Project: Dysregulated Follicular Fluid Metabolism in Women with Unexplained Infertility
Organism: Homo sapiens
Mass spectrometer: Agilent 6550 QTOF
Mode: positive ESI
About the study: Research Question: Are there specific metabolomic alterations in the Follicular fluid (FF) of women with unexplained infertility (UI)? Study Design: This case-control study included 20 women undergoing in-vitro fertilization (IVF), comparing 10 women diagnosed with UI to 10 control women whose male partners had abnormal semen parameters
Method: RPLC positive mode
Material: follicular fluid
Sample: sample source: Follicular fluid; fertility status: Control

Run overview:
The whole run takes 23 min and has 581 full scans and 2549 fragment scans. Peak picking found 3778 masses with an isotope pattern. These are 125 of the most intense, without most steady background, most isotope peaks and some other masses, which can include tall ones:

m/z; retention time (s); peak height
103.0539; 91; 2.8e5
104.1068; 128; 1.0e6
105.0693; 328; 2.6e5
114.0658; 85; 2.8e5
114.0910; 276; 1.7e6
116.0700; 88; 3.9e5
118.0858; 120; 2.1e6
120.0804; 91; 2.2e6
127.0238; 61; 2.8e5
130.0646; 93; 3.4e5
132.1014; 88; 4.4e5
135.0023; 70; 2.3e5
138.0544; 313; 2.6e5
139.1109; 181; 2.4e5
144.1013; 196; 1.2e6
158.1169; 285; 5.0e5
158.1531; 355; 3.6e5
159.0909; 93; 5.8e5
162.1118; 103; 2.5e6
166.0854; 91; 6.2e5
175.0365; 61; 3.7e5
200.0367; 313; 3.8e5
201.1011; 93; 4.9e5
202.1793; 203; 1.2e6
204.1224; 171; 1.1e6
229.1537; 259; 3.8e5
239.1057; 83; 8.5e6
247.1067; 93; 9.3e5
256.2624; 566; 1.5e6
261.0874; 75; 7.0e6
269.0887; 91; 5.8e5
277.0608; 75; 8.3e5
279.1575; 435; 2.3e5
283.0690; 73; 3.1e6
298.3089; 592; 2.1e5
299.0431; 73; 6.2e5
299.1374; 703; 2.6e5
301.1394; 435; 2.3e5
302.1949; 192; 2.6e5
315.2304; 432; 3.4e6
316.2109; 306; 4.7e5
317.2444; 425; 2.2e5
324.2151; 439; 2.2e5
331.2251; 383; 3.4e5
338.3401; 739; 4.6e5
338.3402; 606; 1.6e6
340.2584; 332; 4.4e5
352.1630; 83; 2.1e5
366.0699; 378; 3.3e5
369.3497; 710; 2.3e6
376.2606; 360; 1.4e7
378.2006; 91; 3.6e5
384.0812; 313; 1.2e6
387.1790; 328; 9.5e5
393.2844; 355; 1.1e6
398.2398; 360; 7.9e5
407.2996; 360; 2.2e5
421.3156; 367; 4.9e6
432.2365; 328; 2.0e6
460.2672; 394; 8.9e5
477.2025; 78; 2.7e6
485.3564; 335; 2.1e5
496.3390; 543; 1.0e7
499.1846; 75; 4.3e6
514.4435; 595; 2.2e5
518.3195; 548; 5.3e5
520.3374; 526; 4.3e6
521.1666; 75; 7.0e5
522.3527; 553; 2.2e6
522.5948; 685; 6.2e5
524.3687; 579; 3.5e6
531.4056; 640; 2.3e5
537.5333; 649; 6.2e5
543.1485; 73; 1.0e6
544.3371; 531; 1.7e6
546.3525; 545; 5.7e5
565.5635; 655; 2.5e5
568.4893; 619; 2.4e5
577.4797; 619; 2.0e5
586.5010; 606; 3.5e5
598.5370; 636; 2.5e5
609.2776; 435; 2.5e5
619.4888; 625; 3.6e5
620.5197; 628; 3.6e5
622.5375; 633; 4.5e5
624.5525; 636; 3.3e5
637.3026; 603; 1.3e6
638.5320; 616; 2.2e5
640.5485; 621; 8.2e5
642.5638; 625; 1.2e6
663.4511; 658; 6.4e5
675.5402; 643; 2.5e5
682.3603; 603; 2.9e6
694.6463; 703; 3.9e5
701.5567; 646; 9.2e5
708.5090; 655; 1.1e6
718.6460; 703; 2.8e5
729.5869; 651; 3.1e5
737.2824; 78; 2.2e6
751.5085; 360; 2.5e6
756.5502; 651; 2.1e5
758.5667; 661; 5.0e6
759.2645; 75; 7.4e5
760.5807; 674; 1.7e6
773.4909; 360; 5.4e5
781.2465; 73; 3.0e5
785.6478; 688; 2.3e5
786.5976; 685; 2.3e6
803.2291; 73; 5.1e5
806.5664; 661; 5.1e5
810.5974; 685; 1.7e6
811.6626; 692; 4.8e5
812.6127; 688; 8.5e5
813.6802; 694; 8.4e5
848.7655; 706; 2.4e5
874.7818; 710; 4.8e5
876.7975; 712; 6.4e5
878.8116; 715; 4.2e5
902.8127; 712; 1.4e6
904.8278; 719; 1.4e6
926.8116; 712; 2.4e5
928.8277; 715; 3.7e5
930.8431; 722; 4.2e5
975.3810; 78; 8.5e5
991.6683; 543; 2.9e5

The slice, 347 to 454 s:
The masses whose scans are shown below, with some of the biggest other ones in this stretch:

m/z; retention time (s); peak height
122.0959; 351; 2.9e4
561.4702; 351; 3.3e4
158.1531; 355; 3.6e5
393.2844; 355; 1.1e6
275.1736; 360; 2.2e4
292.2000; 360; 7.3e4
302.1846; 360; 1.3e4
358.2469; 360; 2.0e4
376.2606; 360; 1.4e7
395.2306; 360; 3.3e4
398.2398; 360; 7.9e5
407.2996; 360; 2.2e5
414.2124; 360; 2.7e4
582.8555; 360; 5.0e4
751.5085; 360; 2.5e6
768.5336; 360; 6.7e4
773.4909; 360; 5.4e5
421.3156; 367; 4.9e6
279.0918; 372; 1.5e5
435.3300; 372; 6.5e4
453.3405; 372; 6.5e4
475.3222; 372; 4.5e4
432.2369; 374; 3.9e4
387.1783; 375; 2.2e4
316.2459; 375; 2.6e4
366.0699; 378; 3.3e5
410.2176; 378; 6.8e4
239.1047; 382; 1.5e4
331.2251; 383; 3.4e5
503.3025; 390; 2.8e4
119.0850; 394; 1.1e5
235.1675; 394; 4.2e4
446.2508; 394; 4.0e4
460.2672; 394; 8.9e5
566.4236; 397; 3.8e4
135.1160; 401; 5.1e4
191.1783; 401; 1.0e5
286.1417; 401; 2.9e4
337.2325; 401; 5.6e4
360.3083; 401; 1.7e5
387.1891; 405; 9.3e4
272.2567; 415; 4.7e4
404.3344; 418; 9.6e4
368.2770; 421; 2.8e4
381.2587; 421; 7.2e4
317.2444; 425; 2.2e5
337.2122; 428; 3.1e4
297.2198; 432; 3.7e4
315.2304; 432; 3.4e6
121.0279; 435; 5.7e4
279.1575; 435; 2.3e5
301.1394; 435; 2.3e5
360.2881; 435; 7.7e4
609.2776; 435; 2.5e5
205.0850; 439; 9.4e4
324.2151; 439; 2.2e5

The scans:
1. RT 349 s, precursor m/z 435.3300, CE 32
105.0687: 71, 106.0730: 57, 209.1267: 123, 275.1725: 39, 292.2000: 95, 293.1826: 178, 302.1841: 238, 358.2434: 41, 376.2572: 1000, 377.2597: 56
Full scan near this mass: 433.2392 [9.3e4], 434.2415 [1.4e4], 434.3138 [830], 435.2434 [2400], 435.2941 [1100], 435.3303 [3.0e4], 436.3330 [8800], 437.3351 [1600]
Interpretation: Precursor loses C3H9N to 376.2572. Tentative formulas, best first: C24H43N4O3+ 0.67. Top candidate: [M+H]+ of C24H42N4O3. If C24H43N4O3+: fragments: 376.2572 C21H34N3O3+, 292.2000 C16H26N3O2+, 209.1267 C11H17N2O2+, 105.0687 C8H9+.

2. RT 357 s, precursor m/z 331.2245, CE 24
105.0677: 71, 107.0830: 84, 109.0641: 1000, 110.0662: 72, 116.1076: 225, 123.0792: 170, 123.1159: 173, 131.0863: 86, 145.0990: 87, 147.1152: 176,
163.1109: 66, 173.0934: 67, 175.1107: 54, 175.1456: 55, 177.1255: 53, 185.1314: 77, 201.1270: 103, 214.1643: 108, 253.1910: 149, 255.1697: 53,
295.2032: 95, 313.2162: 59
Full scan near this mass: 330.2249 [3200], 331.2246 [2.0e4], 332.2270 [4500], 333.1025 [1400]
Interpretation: Tentatively hydroxyprogesterone, CC(=O)C1(O)CCC2C3CCC4=CC(=O)CCC4(C)C3CCC21C (C21H30O3, [M+H]+). A better scan would help confirm this.
Possible structures for C21H30O3 [M+H]+ (probability):
hydroxyprogesterone, CC(=O)C1(O)CCC2C3CCC4=CC(=O)CCC4(C)C3CCC21C (53%)
16alpha-hydroxyprogesterone, CC(=O)C1C(O)CC2C3CCC4=CC(=O)CCC4(C)C3CCC21C (10%)
CC(=O)C1CCC2(O)C3CCC4=CC(=O)CCC4(C)C3CCC12C (5%)
CC(=O)C1(O)CC(C)C2C3CCC4=CC(=O)CCC4C3CCC21C (4%)
15beta-Hydroxyprogesterone, CC(=O)C1CC(O)C2C3CCC4=CC(=O)CCC4(C)C3CCC12C (3%)
other (25%)
Peak assignments:
295.2032 = C21H27O+
185.1314 = C14H17+
177.1255 = C12H17O+
175.1107 = C12H15O+
163.1109 = C11H15O+
147.1152 = C11H15+
123.1159 = C9H15+
123.0792 = C8H11O+
109.0641 = C7H9O+

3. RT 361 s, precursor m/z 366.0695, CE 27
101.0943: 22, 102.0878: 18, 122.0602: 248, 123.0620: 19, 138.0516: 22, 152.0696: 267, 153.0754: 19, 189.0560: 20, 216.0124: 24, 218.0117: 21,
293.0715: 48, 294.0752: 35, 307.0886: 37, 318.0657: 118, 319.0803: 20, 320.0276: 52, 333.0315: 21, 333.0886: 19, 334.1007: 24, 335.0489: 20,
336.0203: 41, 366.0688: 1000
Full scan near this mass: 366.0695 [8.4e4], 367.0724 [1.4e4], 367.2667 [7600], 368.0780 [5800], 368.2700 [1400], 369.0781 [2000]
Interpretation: Ion formula C16H14F2N3O3S+; adduct and structure open.
Peak assignments:
366.0688 = C16H14F2N3O3S+ precursor
320.0276 = C14H8F2N3O2S+
318.0657 = C15H10F2N3O3+
293.0715 = C14H11F2N2O3+
122.0602 = C4H9FNO2+

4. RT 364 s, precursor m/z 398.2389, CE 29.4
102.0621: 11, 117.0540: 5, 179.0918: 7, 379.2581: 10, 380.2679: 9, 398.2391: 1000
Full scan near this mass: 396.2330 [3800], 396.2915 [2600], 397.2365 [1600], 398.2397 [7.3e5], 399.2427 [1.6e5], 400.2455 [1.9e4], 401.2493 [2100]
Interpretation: Ion formula C21H33N3NaO3+; adduct and structure open. Another ion of the same compound would help confirm this.

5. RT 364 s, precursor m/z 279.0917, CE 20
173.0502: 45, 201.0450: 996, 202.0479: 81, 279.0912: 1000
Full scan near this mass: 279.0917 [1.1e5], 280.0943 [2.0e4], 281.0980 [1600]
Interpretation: Likely Triphenylphosphine oxide, O=P(c1ccccc1)(c1ccccc1)c1ccccc1 (C18H15OP, [M+H]+).
Possible structures for C18H15OP [M+H]+ (probability):
Triphenylphosphine oxide, O=P(c1ccccc1)(c1ccccc1)c1ccccc1 (75%)
other (25%)
Peak assignments:
279.0912 = C18H16OP+ precursor
201.0450 = C12H10OP+ (*P(=O)(c1ccccc1)c1ccccc1)

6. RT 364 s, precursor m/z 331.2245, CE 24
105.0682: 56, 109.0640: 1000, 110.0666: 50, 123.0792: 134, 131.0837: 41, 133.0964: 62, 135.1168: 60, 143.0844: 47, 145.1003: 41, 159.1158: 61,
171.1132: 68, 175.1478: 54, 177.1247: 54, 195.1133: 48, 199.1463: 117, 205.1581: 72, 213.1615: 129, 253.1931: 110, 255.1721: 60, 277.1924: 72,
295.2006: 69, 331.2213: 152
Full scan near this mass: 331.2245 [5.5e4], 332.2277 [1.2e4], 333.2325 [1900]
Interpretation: Tentatively hydroxyprogesterone, CC(=O)C1(O)CCC2C3CCC4=CC(=O)CCC4(C)C3CCC21C (C21H30O3, [M+H]+).
Possible structures for C21H30O3 [M+H]+ (probability):
hydroxyprogesterone, CC(=O)C1(O)CCC2C3CCC4=CC(=O)CCC4(C)C3CCC21C (54%)
16alpha-hydroxyprogesterone, CC(=O)C1C(O)CC2C3CCC4=CC(=O)CCC4(C)C3CCC21C (11%)
CC(=O)C1CCC2(O)C3CCC4=CC(=O)CCC4(C)C3CCC12C (5%)
CC(=O)C1(O)CC(C)C2C3CCC4=CC(=O)CCC4C3CCC21C (5%)
15beta-Hydroxyprogesterone, CC(=O)C1CC(O)C2C3CCC4=CC(=O)CCC4(C)C3CCC12C (3%)
other (22%)
Peak assignments:
331.2213 = C21H31O3+ precursor
277.1924 = C21H25+
255.1721 = C18H23O+
253.1931 = C19H25+
213.1615 = C16H21+
199.1463 = C15H19+
159.1158 = C12H15+
145.1003 = C11H13+
143.0844 = C11H11+
131.0837 = C10H11+
123.0792 = C8H11O+
109.0640 = C7H9O+
105.0682 = C8H9+

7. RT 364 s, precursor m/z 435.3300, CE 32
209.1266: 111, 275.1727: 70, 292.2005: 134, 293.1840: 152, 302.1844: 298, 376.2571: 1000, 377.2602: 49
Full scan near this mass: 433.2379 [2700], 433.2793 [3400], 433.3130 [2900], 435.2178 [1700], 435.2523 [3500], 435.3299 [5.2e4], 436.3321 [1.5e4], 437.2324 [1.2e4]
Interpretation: Tentatively O=C1CCCCCNC(=O)CCCCCNC(=O)CCCCCNC(=O)CCCCCN1 (C24H44N4O4, [M+H-H2O]+). Another ion of the same compound would help confirm this.
Peak assignments:
376.2571 = C21H34N3O3+
302.1844 = C19H26O3+•
293.1840 = C16H25N2O3+
292.2005 = C16H26N3O2+
275.1727 = C16H23N2O2+
209.1266 = C11H17N2O2+

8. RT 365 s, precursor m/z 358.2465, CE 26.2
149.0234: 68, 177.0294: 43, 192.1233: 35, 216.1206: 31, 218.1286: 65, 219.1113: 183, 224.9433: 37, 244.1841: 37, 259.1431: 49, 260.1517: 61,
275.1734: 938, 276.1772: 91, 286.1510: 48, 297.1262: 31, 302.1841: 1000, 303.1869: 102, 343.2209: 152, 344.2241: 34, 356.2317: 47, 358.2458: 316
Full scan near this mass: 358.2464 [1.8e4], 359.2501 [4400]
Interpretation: Likely formula C21H31N3O2 ([M+H]+, ion C21H32N3O2+).
Peak assignments:
358.2458 = C21H32N3O2+ precursor
302.1841 = C17H24N3O2+
275.1734 = C16H23N2O2+
219.1113 = C12H15N2O2+

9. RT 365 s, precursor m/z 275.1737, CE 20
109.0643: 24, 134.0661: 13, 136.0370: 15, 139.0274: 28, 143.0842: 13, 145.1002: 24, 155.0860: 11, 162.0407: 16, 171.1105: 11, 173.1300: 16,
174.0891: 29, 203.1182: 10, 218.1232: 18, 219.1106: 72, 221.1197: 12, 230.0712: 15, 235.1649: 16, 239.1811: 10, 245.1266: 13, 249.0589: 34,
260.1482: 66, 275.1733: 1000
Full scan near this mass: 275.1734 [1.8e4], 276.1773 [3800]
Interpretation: Comes out with scan 8, which has this ion among its fragments, so it may be a piece broken off in the ion source. Without that clue: Ion formula C16H23N2O2+; adduct and structure open. Another ion of the same compound would help confirm this.

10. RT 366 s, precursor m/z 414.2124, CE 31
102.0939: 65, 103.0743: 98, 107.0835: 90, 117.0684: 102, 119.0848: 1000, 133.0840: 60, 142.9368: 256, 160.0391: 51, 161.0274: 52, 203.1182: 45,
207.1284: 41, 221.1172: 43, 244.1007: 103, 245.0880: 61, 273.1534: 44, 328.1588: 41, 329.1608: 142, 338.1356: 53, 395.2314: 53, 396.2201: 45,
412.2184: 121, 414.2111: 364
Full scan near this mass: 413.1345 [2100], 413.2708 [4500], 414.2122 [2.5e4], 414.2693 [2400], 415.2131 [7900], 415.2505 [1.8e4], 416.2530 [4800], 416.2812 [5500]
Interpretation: Appears at about the same time as scan 4, and together they fit one molecule, C21H33N3O3, as [M+Na]+ there and [M+K]+ here. Tentatively CC(C)(C)C(=O)Nc1cc(NC(=O)C(C)(C)C)cc(NC(=O)C(C)(C)C)c1 (C21H33N3O3, [M+K]+). Likely class: Benzene and substituted derivatives. Another ion of the same compound would help confirm this.
Peak assignments:
414.2111 = C21H33KN3O3+ precursor
329.1608 = C17H26KN2O2+
203.1182 = C12H20K+
119.0848 = C9H11+
117.0684 = C9H9+
103.0743 = C5H11O2+

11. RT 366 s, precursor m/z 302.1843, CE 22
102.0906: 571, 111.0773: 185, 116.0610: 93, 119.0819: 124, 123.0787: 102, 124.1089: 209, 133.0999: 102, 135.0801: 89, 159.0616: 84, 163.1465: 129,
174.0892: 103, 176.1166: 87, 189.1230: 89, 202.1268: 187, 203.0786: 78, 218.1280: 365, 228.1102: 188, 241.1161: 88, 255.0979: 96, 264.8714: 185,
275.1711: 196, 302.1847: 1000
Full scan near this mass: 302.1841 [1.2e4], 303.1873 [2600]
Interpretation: Elutes with scan 8, which has this ion among its fragments, so it may be a piece broken off in the ion source. From this scan alone: Tentative composition C17H24N3O2+. Possibly formed in the source.
Peak assignments:
302.1847 = C17H24N3O2+ precursor
176.1166 = C10H14N3+
174.0892 = C11H12NO+
163.1465 = C12H19+
135.0801 = C9H11O+
133.0999 = C10H13+
123.0787 = C8H11O+
116.0610 = C9H8+•
102.0906 = C5H12NO+

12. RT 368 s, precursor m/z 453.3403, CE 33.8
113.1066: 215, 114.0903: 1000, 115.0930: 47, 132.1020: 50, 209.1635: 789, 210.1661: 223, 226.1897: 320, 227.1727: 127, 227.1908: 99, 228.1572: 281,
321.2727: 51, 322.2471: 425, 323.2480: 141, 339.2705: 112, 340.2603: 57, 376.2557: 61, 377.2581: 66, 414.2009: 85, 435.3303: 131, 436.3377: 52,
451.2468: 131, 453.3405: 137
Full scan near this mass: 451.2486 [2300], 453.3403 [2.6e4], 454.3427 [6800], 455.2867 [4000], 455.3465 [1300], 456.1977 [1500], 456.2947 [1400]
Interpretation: Appears at about the same time as scan 7, and together they fit one molecule, C24H44N4O4, as [M+H-H2O]+ there and [M+H]+ here. The ion is then C24H45N4O4+.
Peak assignments:
453.3405 = C24H45N4O4+ precursor
435.3303 = C24H43N4O3+
376.2557 = C21H34N3O3+
340.2603 = C23H34NO+
322.2471 = C18H32N3O2+
321.2727 = C16H37N2O4+
228.1572 = C12H22NO3+
227.1727 = C12H23N2O2+
226.1897 = C12H24N3O+
209.1635 = C12H21N2O+
114.0903 = C6H12NO+
113.1066 = C6H13N2+

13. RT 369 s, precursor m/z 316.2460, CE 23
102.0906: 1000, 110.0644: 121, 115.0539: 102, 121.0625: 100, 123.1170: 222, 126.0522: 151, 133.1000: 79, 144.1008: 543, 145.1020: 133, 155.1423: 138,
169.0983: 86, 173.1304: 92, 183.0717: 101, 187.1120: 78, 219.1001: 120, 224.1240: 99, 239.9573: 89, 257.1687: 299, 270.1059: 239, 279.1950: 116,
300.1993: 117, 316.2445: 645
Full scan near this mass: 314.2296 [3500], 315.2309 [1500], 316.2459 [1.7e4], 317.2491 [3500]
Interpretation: Ion formula C17H34NO4+; adduct and structure open. A better scan would help confirm this.
Peak assignments:
316.2445 = C17H34NO4+ precursor
173.1304 = C13H17+
155.1423 = C10H19O+
144.1008 = C7H14NO2+
133.1000 = C10H13+
115.0539 = C9H7+
102.0906 = C5H12NO+

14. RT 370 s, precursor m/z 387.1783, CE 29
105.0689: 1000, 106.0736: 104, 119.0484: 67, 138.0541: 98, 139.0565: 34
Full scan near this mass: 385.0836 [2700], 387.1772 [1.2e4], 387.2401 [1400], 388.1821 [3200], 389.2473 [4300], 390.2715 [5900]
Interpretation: Likely formula C22H26O6 ([M+H]+, ion C22H27O6+).
Possible structures for C22H26O6 [M+H]+ (probability):
Cc1ccc(C2OC3COC(c4ccc(C)cc4)OC3C(C(O)CO)O2)cc1 (55%)
Cc1ccc(C2OCC(C(O)C(O)C3COC(c4ccc(C)cc4)O3)O2)cc1 (4%)
other (41%)
Peak assignments:
119.0484 = C8H7O+
105.0689 = C8H9+

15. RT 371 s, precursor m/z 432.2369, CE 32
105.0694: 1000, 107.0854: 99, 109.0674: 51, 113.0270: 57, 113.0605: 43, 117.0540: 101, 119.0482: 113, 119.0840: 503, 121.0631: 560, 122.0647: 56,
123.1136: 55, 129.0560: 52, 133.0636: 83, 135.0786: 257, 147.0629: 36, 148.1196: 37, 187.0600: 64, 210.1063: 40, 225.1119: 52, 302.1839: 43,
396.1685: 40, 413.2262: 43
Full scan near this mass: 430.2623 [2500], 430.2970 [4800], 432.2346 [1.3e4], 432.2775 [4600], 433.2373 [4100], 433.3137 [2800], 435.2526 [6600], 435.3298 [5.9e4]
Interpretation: Likely formula C24H30O6 ([M+NH4]+, ion C24H34NO6+). A better scan would help confirm this.
Peak assignments:
135.0786 = C9H11O+
133.0636 = C9H9O+
121.0631 = C8H9O+
119.0840 = C9H11+
119.0482 = C8H7O+
117.0540 = C5H9O3+
107.0854 = C8H11+
105.0694 = C8H9+

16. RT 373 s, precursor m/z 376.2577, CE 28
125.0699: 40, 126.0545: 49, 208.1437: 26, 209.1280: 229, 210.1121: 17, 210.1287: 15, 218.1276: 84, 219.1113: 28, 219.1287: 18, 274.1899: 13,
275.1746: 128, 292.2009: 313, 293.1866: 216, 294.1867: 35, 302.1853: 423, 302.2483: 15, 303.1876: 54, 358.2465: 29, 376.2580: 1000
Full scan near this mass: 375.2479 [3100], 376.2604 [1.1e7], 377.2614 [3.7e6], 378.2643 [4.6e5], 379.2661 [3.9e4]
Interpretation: Tentatively CC(C)(C)C(=O)Nc1cc(NC(=O)C(C)(C)C)cc(NC(=O)C(C)(C)C)c1 (C21H33N3O3, [M+H]+).
Possible structures for C21H33N3O3 [M+H]+ (probability):
CC(C)(C)C(=O)Nc1cc(NC(=O)C(C)(C)C)cc(NC(=O)C(C)(C)C)c1 (52%)
other (48%)
Peak assignments:
376.2580 = C21H34N3O3+ precursor
358.2465 = C21H32N3O2+
302.1853 = C19H26O3+•
292.2009 = C18H28O3+•
219.1113 = C12H15N2O2+
218.1276 = C12H16N3O+
126.0545 = C6H8NO2+
125.0699 = C6H9N2O+

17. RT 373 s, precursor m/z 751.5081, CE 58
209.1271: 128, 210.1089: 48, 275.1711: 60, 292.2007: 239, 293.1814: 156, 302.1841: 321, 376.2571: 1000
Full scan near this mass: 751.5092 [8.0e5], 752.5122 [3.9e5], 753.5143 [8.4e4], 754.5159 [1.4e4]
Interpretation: Appears at about the same time as scan 10, and the two masses fit one molecule, C21H33N3O3, as [M+K]+ there and [2M+H]+ here. So this ion is probably C42H67N6O6+.
Peak assignments:
376.2571 = C21H34N3O3+
302.1841 = C17H24N3O2+
292.2007 = C18H28O3+•
209.1271 = C11H17N2O2+

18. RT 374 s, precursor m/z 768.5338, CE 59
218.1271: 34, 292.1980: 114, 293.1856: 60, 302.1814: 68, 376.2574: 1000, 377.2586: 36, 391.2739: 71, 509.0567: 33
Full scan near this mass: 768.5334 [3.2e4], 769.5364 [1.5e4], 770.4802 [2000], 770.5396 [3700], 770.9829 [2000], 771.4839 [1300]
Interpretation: Tentatively CC(C)(C)C(=O)Nc1cc(NC(=O)C(C)(C)C)cc(NC(=O)C(C)(C)C)c1 (C21H33N3O3, [2M+NH4]+). Another ion of the same compound would help confirm this.
Peak assignments:
292.1980 = C14H24N6O+•

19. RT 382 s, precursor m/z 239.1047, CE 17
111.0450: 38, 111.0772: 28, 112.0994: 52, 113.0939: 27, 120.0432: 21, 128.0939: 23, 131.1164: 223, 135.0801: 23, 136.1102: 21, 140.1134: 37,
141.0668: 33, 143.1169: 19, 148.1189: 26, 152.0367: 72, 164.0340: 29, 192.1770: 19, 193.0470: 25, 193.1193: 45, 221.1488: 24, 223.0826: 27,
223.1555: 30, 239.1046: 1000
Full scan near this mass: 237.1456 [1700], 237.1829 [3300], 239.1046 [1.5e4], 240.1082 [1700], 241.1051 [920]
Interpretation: Tentatively 4-(2-Hydroxyethyl)-1-piperazineethanesulfonic acid, O=S(=O)(O)CCN1CCN(CCO)CC1 (C8H18N2O4S, [M+H]+).
Possible structures for C8H18N2O4S [M+H]+ (probability):
4-(2-Hydroxyethyl)-1-piperazineethanesulfonic acid, O=S(=O)(O)CCN1CCN(CCO)CC1 (58%)
other (42%)
Peak assignments:
239.1046 = C8H19N2O4S+ precursor
152.0367 = C4H10NO3S+
143.1169 = C7H15N2O+
131.1164 = C6H15N2O+
120.0432 = C7H6NO+

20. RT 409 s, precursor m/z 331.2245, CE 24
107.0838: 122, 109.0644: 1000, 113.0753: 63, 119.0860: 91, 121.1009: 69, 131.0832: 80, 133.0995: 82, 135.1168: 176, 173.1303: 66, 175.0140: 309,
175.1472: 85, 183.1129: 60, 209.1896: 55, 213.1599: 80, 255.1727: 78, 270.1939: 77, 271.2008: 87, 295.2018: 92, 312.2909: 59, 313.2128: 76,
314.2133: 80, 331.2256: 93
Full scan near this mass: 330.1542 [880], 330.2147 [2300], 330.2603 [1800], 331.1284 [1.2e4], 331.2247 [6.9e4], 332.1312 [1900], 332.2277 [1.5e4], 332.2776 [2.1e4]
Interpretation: [M+H]+ of C21H30O3; probably hydroxyprogesterone, CC(=O)C1(O)CCC2C3CCC4=CC(=O)CCC4(C)C3CCC21C or a near isomer. A better scan would help confirm this.
Possible structures for C21H30O3 [M+H]+ (probability):
hydroxyprogesterone, CC(=O)C1(O)CCC2C3CCC4=CC(=O)CCC4(C)C3CCC21C (40%)
CC1CC2C(C(=O)CO)CCC2C2CCC3=CC(=O)CCC3(C)C12 (8%)
16alpha-hydroxyprogesterone, CC(=O)C1C(O)CC2C3CCC4=CC(=O)CCC4(C)C3CCC21C (7%)
CC1CC2C3CCC4=CC(=O)CCC4C3CCC2(C)C1C(=O)CO (7%)
CC(=O)C1(O)CC(C)C2C3CCC4=CC(=O)CCC4C3CCC21C (6%)
other (32%)
Peak assignments:
331.2256 = C21H31O3+ precursor
313.2128 = C21H29O2+
255.1727 = C18H23O+
175.1472 = C13H19+
173.1303 = C13H17+
133.0995 = C10H13+
121.1009 = C9H13+
109.0644 = C7H9O+
107.0838 = C8H11+

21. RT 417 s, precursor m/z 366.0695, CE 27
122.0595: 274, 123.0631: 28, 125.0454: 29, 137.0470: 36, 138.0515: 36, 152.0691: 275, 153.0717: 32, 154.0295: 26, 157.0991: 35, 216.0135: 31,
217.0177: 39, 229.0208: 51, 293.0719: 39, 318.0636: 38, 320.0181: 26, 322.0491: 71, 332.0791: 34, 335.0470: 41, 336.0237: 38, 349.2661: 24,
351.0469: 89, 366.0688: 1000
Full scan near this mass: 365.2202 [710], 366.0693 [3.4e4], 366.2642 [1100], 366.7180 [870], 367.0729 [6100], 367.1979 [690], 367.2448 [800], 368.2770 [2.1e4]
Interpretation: Ion formula C16H14F2N3O3S+; adduct and structure open.
Peak assignments:
366.0688 = C16H14F2N3O3S+ precursor
229.0208 = C12H6FN2S+
216.0135 = C11H5FN2S+•
157.0991 = C12H13+
152.0691 = C8H10NO2+
125.0454 = C6H7NO2+•

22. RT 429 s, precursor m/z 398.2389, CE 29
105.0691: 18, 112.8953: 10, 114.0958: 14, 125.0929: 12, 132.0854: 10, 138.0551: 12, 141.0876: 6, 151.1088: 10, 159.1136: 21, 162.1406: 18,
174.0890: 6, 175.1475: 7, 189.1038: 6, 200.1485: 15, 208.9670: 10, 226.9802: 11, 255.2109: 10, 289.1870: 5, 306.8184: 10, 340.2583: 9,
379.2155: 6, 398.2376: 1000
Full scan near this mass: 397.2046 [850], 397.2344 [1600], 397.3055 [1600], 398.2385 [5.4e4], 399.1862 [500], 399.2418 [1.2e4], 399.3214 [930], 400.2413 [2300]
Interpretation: This mass peaks at the same time as that of scan 10, and together they fit one molecule, C21H33N3O3, as [M+K]+ there and [M+Na]+ here. That would make the ion C21H33N3NaO3+.

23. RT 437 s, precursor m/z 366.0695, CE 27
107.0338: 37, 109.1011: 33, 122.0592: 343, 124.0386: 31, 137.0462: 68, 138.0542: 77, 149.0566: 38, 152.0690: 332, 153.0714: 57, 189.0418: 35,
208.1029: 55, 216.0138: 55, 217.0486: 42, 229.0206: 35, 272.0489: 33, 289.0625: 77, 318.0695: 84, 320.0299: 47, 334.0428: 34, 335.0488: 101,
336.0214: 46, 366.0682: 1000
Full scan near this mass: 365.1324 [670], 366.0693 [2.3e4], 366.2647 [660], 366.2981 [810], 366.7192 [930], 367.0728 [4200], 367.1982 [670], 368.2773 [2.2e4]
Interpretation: Tentative composition C16H14F2N3O3S+.
Peak assignments:
366.0682 = C16H14F2N3O3S+ precursor
336.0214 = C14H8F2N3O3S+
334.0428 = C15H10F2N3O2S+
289.0625 = C14H13N2O3S+
272.0489 = C15H8F2NO2+
229.0206 = C12H6FN2S+
152.0690 = C8H10NO2+
149.0566 = C7H7N3O+•

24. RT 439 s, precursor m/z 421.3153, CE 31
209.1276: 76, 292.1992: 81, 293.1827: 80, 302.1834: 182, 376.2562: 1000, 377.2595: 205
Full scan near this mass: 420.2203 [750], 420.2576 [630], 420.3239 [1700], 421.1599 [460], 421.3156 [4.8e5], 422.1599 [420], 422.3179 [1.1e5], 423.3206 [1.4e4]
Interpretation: Precursor loses C2H7N to 376.2562. Tentative formulas, best first: C23H41N4O3+ 0.21.

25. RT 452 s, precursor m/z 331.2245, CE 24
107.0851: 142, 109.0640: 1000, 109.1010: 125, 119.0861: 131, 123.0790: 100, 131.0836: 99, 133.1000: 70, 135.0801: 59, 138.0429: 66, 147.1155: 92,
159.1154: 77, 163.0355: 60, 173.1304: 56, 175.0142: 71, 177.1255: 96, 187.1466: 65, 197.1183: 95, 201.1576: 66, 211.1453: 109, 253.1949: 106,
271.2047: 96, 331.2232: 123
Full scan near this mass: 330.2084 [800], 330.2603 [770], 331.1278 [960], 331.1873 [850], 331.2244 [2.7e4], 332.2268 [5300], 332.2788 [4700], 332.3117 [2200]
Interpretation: [M+H]+ of C21H30O3; probably hydroxyprogesterone, CC(=O)C1(O)CCC2C3CCC4=CC(=O)CCC4(C)C3CCC21C or a near isomer.
Possible structures for C21H30O3 [M+H]+ (probability):
hydroxyprogesterone, CC(=O)C1(O)CCC2C3CCC4=CC(=O)CCC4(C)C3CCC21C (46%)
21-hydroxyprogesterone64-85-7, CC12CCC(=O)C=C1CCC1C2CCC2(C)C(C(=O)CO)CCC12 (12%)
16alpha-hydroxyprogesterone, CC(=O)C1C(O)CC2C3CCC4=CC(=O)CCC4(C)C3CCC21C (10%)
CCC12CCC3C4CCC(=O)C=C4CCC3C1CCC2C(=O)CO (7%)
CC(=O)C1(O)CC(C)C2C3CCC4=CC(=O)CCC4C3CCC21C (5%)
other (20%)
Peak assignments:
331.2232 = C21H31O3+ precursor
187.1466 = C14H19+
177.1255 = C12H17O+
173.1304 = C13H17+
159.1154 = C12H15+
147.1155 = C11H15+
135.0801 = C9H11O+
133.1000 = C10H13+
131.0836 = C10H11+
123.0790 = C8H11O+
109.1010 = C8H13+
109.0640 = C7H9O+
107.0851 = C8H11+

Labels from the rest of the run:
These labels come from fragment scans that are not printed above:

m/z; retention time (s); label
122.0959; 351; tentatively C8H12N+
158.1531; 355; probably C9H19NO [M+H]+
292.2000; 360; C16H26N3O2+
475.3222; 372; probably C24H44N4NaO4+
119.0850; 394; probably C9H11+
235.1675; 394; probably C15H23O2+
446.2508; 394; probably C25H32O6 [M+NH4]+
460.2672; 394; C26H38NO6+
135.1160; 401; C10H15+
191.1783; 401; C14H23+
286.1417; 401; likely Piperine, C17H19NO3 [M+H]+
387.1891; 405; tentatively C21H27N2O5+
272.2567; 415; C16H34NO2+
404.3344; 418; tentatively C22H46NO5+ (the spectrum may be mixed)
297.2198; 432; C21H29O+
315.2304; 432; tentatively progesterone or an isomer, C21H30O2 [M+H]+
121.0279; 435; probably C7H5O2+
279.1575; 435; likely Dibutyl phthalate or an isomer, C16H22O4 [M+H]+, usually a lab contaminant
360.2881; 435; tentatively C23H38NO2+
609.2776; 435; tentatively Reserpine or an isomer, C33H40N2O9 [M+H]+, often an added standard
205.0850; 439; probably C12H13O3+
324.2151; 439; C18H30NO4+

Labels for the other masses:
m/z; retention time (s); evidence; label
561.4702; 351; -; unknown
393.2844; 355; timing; probably [M+NH4]+ of the molecule that gives 414.2124 (C21H33N3O3), usually a lab contaminant
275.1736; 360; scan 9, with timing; C16H23N2O2+, probably an in-source fragment of the molecule that gives 358.2469 (C21H31N3O2)
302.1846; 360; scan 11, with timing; C17H24N3O2+, probably an in-source fragment of the molecule that gives 358.2469 (C21H31N3O2)
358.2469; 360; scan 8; probably C21H31N3O2 [M+H]+
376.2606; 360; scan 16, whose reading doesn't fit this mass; unknown
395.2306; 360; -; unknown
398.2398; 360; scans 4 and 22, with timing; probably [M+Na]+ of the molecule that gives 414.2124 (C21H33N3O3), usually a lab contaminant
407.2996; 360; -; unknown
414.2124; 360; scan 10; tentatively CC(C)(C)C(=O)Nc1cc(NC(=O)C(C)(C)C)cc(NC(=O)C(C)(C)C)c1, C21H33N3O3 [M+K]+, usually a lab contaminant
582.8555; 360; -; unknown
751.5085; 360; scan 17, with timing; probably [2M+H]+ of the molecule that gives 414.2124 (C21H33N3O3), usually a lab contaminant
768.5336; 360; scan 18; tentatively CC(C)(C)C(=O)Nc1cc(NC(=O)C(C)(C)C)cc(NC(=O)C(C)(C)C)c1, C21H33N3O3 [2M+NH4]+, usually a lab contaminant
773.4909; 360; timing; probably [2M+Na]+ of the molecule that gives 768.5336 (C21H33N3O3), usually a lab contaminant
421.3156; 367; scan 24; unknown
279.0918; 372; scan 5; likely Triphenylphosphine oxide, C18H15OP [M+H]+, usually a lab contaminant
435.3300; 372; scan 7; tentatively O=C1CCCCCNC(=O)CCCCCNC(=O)CCCCCNC(=O)CCCCCN1, C24H44N4O4 [M+H-H2O]+, usually a lab contaminant
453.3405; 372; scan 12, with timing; probably [M+H]+ of the molecule that gives 435.3300 (tentatively O=C1CCCCCNC(=O)CCCCCNC(=O)CCCCCNC(=O)CCCCCN1), usually a lab contaminant
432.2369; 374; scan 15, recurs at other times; probably C24H30O6 [M+NH4]+ (perhaps background, or a peak's tail)
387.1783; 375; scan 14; probably C22H26O6 [M+H]+
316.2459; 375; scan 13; probably C17H34NO4+
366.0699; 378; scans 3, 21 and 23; C16H14F2N3O3S+
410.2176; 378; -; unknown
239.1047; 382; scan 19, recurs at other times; tentatively 4-(2-Hydroxyethyl)-1-piperazineethanesulfonic acid, C8H18N2O4S [M+H]+, usually a lab contaminant (perhaps background, or a peak's tail)
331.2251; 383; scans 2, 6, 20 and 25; likely hydroxyprogesterone or an isomer, C21H30O3 [M+H]+
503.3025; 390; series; likely an ethoxylated polymer, in a series with steps of C2H4O
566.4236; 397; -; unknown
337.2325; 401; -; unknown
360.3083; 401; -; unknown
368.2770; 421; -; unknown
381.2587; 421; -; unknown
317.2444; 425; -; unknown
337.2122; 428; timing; probably [M+Na]+ of the molecule that gives 315.2304 (tentatively progesterone or an isomer)
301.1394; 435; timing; probably [M+Na]+ of the molecule that gives 279.1575 (likely Dibutyl phthalate or an isomer), usually a lab contaminant

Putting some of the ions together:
- At 360 s, 4 masses probably come from one molecule, tentatively CC(C)(C)C(=O)Nc1cc(NC(=O)C(C)(C)C)cc(NC(=O)C(C)(C)C)c1 (C21H33N3O3), usually a lab contaminant: 414.2124 [M+K]+, 398.2398 [M+Na]+, 393.2844 [M+NH4]+ and 751.5085 [2M+H]+.
- At 360 s, 2 masses probably come from one molecule, tentatively CC(C)(C)C(=O)Nc1cc(NC(=O)C(C)(C)C)cc(NC(=O)C(C)(C)C)c1 (C21H33N3O3), usually a lab contaminant: 768.5336 [2M+NH4]+ and 773.4909 [2M+Na]+.
- At 360 s, 3 masses probably come from one molecule, C21H31N3O2: 358.2469 [M+H]+, 275.1736 fragment and 302.1846 fragment.
- At 372 s, 2 masses probably come from one molecule, tentatively O=C1CCCCCNC(=O)CCCCCNC(=O)CCCCCNC(=O)CCCCCN1 (C24H44N4O4), usually a lab contaminant: 435.3300 [M+H-H2O]+ and 453.3405 [M+H]+.
- At 432 s, 2 masses probably come from one molecule, tentatively progesterone or an isomer (C21H30O2): 315.2304 [M+H]+ and 337.2122 [M+Na]+.
- At 435 s, 2 masses probably come from one molecule, likely Dibutyl phthalate or an isomer (C16H22O4), usually a lab contaminant: 279.1575 [M+H]+ and 301.1394 [M+Na]+.